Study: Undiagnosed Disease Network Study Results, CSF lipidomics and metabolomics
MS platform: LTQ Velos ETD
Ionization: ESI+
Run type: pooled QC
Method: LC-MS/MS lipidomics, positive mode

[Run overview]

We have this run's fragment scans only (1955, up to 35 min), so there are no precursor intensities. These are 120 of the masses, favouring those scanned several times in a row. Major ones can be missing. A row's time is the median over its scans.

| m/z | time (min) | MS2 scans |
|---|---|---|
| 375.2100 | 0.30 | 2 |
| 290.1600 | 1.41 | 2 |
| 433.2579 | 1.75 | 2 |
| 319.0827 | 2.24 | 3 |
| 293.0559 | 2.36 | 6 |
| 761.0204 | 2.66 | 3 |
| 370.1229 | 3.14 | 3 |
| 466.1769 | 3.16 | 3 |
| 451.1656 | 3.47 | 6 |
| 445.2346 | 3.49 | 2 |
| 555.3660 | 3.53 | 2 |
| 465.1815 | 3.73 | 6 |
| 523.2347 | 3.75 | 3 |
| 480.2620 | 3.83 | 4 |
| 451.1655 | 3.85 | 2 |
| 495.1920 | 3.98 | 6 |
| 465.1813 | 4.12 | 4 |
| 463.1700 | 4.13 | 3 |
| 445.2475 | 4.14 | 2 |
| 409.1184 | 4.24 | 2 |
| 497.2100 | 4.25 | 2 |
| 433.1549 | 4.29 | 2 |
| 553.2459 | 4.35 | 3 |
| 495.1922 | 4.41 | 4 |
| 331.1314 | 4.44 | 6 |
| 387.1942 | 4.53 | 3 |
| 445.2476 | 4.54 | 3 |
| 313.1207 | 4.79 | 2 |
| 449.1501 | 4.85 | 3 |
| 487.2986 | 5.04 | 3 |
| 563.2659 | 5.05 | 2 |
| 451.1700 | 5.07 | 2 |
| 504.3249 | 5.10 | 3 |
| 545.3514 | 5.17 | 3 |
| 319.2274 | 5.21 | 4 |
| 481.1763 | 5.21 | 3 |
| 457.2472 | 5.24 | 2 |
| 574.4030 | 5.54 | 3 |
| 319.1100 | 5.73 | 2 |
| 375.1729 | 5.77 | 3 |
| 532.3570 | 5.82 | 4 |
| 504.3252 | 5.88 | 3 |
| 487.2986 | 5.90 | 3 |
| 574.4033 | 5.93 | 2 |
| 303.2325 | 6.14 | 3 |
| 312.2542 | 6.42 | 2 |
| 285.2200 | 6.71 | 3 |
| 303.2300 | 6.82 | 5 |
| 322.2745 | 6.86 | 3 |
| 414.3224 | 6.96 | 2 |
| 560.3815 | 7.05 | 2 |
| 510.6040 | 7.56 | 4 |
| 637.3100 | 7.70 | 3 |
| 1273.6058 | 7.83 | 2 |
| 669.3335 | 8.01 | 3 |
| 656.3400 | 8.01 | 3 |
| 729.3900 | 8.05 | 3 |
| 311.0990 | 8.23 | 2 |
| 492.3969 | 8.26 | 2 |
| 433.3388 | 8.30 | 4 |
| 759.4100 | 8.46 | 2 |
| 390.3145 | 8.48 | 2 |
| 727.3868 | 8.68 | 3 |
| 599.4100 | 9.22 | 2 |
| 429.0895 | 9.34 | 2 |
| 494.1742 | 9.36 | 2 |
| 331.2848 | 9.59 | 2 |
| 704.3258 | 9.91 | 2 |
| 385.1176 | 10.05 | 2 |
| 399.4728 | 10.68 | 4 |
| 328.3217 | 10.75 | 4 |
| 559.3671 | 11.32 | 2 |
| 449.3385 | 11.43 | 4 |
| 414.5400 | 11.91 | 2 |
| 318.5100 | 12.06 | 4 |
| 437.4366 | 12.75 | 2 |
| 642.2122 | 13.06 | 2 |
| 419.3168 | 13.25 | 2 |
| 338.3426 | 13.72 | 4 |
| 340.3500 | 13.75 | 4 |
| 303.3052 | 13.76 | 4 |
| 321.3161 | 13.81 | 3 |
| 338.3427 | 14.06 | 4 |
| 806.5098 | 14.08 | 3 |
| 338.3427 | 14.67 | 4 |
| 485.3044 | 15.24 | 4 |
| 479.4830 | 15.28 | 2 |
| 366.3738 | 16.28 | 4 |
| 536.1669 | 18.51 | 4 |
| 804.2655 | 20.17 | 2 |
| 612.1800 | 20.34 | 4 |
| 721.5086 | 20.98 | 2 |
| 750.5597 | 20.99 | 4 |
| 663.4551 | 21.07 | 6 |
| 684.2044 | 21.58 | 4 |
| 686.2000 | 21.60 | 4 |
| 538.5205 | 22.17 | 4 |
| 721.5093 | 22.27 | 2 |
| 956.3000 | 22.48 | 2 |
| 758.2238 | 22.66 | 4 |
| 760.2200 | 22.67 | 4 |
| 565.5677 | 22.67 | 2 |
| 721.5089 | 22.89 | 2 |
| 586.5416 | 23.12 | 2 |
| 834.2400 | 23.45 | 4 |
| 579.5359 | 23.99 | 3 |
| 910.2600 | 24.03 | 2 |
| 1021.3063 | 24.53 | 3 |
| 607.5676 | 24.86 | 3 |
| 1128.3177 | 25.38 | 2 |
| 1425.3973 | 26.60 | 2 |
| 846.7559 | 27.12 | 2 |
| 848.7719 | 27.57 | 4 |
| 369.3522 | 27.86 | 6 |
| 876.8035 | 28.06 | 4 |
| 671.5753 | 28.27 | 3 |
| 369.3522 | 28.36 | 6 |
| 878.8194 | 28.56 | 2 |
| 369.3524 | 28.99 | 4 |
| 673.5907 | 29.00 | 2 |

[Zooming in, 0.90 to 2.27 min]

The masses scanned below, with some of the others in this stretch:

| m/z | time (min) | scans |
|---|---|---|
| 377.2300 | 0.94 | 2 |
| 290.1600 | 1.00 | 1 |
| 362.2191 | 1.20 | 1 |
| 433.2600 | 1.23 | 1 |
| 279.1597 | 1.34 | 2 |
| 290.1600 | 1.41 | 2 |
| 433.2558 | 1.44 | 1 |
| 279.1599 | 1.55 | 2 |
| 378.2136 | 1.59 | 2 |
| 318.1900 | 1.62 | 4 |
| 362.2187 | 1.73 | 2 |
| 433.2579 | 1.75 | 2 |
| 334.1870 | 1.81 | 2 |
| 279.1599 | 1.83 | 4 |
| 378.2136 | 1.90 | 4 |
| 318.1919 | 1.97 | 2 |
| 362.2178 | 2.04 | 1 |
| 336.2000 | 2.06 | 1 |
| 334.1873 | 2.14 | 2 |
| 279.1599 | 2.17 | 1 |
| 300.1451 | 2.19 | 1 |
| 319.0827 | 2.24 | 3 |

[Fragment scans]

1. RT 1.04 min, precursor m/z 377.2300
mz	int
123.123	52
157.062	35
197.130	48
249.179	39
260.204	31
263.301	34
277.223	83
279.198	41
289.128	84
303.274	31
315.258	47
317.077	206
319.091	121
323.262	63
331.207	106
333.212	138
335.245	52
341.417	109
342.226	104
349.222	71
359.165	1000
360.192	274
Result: Best ion formula, uncertain: C20H34NaO5+. A better scan would help confirm this.

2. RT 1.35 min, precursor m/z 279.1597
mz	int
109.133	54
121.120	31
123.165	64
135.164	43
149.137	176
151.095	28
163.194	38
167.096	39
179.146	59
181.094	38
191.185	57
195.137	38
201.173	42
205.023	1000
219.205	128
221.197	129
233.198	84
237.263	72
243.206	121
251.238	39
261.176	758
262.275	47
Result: Best ion formula, uncertain: C16H23O4+. Some main peaks are unassigned, so the spectrum may be mixed.

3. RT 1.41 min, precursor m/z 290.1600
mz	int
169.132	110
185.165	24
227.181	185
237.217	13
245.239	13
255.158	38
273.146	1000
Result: The ion is C13H24NO6+. A better scan would help confirm this. Some main peaks are unassigned, so the spectrum may be mixed.

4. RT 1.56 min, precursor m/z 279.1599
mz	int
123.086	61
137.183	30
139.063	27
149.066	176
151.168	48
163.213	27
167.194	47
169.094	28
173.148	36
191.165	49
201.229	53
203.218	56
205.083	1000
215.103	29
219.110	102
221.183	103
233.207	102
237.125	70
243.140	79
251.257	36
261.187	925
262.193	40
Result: The ion is C16H23O4+. A better scan would help confirm this. Some main peaks are unassigned, so the spectrum may be mixed.

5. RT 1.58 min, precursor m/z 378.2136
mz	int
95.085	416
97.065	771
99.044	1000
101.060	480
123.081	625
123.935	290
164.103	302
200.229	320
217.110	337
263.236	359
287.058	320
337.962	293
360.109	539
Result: Best ion formula, uncertain: C17H32NO8+. A better scan would help confirm this.

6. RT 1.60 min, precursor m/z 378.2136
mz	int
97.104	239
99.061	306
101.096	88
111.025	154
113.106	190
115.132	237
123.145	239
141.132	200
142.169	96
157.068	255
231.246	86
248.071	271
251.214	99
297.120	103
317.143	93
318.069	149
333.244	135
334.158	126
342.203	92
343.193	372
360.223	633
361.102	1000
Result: Best ion formula, uncertain: C17H32NO8+. A better scan would help confirm this. Some main peaks are unassigned, so the spectrum may be mixed.

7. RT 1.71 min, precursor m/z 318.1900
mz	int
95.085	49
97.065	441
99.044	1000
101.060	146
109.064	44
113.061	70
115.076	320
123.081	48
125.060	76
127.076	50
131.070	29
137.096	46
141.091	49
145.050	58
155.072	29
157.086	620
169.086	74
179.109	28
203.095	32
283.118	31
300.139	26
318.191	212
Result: Fragments with one fitting formula: 169.086 C9H13O3+, 157.086 C8H13O3+, 145.050 C6H9O4+, 127.076 C7H11O2+, 125.060 C7H9O2+, 115.076 C6H11O2+, 113.061 C6H9O2+, 101.060 C5H9O2+, 99.044 C5H7O2+, 97.065 C6H9O+. No confident formula. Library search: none.

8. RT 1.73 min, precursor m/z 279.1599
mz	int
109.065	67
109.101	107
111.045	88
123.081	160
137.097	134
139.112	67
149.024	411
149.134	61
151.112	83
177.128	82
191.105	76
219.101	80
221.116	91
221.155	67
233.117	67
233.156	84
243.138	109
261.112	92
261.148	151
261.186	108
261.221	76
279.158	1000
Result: Ion C16H23O4+, likely [M+H]+ of C16H22O4; structure open.
Peak formulas, by exact mass:
- 109.065 = C7H9O+
- 109.101 = C8H13+
- 111.045 = C6H7O2+
- 123.081 = C8H11O+
- 137.097 = C9H13O+
- 139.112 = C9H15O+
- 149.024 = C8H5O3+
- 149.134 = C11H17+
- 151.112 = C10H15O+
- 177.128 = C12H17O+
- 219.101 = C13H15O3+ loss of C3H8O
- 221.155 = C14H21O2+ loss of C2H2O2
- 233.117 = C14H17O3+ loss of C2H6O
- 243.138 = C16H19O2+ loss of 2 H2O
- 261.148 = C16H21O3+ loss of H2O
- 279.158 = C16H23O4+ (precursor)
Structure candidates for C16H22O4 [M+H]+, most likely first:
- Dibutyl phthalate, CCCCOC(=O)c1ccccc1C(=O)OCCCC: 0.17
- Octyl hydrogen phthalate, CCCCCCCCOC(=O)c1ccccc1C(=O)O: 0.05
- not listed: 0.78

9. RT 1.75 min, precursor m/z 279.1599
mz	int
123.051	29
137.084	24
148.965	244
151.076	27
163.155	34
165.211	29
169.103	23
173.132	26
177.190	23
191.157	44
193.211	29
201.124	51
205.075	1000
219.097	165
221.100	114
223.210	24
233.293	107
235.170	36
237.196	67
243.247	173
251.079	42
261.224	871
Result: The ion is C16H23O4+. A better scan would help confirm this. Some main peaks are unassigned, so the spectrum may be mixed.

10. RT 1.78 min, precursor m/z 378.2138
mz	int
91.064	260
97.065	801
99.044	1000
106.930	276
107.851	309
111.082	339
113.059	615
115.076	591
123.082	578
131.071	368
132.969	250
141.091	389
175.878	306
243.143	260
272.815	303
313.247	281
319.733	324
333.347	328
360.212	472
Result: Best ion formula, uncertain: C18H28N5O4+. A better scan would help confirm this.
Peak formulas, by exact mass:
- 97.065 = C6H9O+
- 99.044 = C5H7O2+
- 111.082 = C7H11O+
- 113.059 = C6H9O2+
- 115.076 = C6H11O2+
- 123.082 = C8H11O+
- 131.071 = C6H11O3+
- 141.091 = C8H13O2+

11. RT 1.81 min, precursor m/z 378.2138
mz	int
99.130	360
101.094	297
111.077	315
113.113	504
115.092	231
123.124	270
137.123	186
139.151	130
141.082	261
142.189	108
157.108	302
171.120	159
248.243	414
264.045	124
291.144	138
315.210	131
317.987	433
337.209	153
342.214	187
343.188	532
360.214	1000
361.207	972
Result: Best ion formula, uncertain: C18H28N5O4+. A better scan would help confirm this.

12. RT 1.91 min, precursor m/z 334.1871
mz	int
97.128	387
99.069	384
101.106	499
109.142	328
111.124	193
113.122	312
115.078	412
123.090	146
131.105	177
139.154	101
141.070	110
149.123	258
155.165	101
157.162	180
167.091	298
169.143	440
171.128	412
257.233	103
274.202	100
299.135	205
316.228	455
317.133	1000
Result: The ion is C15H28NO7+. A better scan would help confirm this. Some main peaks are unassigned, so the spectrum may be mixed.

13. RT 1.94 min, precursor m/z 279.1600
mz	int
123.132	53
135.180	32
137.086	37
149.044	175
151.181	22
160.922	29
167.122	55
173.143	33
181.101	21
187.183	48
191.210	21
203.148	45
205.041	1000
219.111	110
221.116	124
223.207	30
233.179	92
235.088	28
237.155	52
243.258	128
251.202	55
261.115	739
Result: The ion is C16H23O4+. A better scan would help confirm this. Some main peaks are unassigned, so the spectrum may be mixed.

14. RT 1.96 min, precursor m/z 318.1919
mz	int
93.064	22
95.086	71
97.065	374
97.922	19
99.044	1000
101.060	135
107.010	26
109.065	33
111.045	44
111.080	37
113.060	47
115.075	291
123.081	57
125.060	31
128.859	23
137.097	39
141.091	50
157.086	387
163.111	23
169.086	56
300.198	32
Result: Ion C15H28NO6+, likely [M+NH4]+ of C15H24O6; structure open.
Peak formulas, by exact mass:
- 95.086 = C7H11+
- 97.065 = C6H9O+
- 99.044 = C5H7O2+
- 101.060 = C5H9O2+
- 111.045 = C6H7O2+
- 113.060 = C6H9O2+
- 115.075 = C6H11O2+
- 123.081 = C8H11O+
- 141.091 = C8H13O2+
- 157.086 = C8H13O3+
- 169.086 = C9H13O3+
Structure candidates for C15H24O6 [M+NH4]+, most likely first:
- CC=COC1C(C2COC(C)(C)O2)OC2OC(C)(C)OC21: 0.11
- not listed: 0.89

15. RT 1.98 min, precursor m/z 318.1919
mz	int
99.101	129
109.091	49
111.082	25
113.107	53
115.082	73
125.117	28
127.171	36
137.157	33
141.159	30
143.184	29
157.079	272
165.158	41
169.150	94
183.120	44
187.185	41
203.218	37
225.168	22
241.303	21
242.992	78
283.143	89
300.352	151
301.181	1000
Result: The ion is C15H28NO6+. A better scan would help confirm this. Some main peaks are unassigned, so the spectrum may be mixed.

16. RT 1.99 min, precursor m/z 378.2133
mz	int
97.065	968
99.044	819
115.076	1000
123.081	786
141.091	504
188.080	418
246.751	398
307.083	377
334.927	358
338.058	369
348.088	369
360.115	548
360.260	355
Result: Best ion formula, uncertain: C17H32NO8+. A better scan would help confirm this.
Peak formulas, by exact mass:
- 97.065 = C6H9O+
- 99.044 = C5H7O2+
- 115.076 = C6H11O2+
- 123.081 = C8H11O+
- 141.091 = C8H13O2+

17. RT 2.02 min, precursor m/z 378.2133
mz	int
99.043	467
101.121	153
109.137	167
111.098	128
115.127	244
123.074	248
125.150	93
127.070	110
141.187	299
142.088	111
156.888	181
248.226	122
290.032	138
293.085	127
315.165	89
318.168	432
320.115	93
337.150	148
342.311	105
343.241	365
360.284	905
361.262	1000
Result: Best ion formula, uncertain: C17H32NO8+. A better scan would help confirm this.

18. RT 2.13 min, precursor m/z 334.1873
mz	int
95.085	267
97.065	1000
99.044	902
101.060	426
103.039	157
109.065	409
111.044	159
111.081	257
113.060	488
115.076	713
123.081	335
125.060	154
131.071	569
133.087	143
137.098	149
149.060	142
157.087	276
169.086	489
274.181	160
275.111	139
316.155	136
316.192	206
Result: Ion C15H28NO7+, likely [M+NH4]+ of C15H24O7; structure open. A better scan would help confirm this.
Peak formulas, by exact mass:
- 95.085 = C7H11+
- 97.065 = C6H9O+
- 99.044 = C5H7O2+
- 101.060 = C5H9O2+
- 103.039 = C4H7O3+
- 109.065 = C7H9O+
- 111.044 = C6H7O2+
- 111.081 = C7H11O+
- 113.060 = C6H9O2+
- 115.076 = C6H11O2+
- 123.081 = C8H11O+
- 125.060 = C7H9O2+
- 131.071 = C6H11O3+
- 133.087 = C6H13O3+
- 149.060 = C9H9O2+
- 157.087 = C8H13O3+
- 169.086 = C9H13O3+

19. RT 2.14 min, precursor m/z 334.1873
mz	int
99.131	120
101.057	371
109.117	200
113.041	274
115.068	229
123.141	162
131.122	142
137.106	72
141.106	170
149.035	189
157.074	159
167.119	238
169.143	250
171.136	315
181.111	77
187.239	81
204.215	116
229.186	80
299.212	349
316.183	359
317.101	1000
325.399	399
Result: Best ion formula, uncertain: C15H28NO7+. A better scan would help confirm this. Some main peaks are unassigned, so the spectrum may be mixed.

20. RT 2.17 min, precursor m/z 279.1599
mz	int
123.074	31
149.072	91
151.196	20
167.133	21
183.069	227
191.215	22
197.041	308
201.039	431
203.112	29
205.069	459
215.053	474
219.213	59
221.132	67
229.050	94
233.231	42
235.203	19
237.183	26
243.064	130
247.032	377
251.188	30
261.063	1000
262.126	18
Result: Best ion formula, uncertain: C16H23O4+. A better scan would help confirm this. Some main peaks are unassigned, so the spectrum may be mixed.

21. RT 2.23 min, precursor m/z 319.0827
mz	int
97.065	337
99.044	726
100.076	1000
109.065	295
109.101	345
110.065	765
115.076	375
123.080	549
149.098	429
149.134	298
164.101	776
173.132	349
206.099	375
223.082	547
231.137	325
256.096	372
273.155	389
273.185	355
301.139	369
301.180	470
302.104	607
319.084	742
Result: Fragments with one fitting formula: 115.076 C6H11O2+, 109.101 C8H13+, 100.076 C5H10NO+, 97.065 C6H9O+. No confident formula. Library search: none.

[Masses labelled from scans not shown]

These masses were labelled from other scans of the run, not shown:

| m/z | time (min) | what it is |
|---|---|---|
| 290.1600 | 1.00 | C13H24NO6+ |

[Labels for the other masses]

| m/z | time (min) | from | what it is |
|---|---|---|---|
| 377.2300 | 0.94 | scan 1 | tentatively C20H34NaO5+ |
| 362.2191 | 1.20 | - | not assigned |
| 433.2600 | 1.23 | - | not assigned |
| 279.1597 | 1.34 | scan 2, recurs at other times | tentatively C16H23O4+ (the spectrum may be mixed) (perhaps background, or a peak's tail) |
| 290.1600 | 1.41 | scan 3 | probably C13H24NO6+ (the spectrum may be mixed) |
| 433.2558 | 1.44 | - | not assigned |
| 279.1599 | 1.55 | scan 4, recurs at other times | probably C16H23O4+ (the spectrum may be mixed) (perhaps background, or a peak's tail) |
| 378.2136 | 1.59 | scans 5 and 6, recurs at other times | tentatively C17H32NO8+ (perhaps background, or a peak's tail) |
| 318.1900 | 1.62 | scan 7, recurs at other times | not assigned (perhaps background, or a peak's tail) |
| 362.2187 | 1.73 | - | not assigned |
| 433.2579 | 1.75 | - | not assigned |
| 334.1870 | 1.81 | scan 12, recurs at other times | probably C15H28NO7+ (the spectrum may be mixed) (perhaps background, or a peak's tail) |
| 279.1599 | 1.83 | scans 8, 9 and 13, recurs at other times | probably C16H22O4 [M+H]+ (perhaps background, or a peak's tail) |
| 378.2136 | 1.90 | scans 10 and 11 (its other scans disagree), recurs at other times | tentatively C18H28N5O4+ (perhaps background, or a peak's tail) |
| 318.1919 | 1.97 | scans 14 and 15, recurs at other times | probably C15H24O6 [M+NH4]+ (perhaps background, or a peak's tail) |
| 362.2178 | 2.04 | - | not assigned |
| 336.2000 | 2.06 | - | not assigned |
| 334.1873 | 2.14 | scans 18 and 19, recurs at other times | probably C15H24O7 [M+NH4]+ (perhaps background, or a peak's tail) |
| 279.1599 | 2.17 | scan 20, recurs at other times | tentatively C16H23O4+ (the spectrum may be mixed) (perhaps background, or a peak's tail) |
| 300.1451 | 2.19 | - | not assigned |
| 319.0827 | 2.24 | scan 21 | not assigned |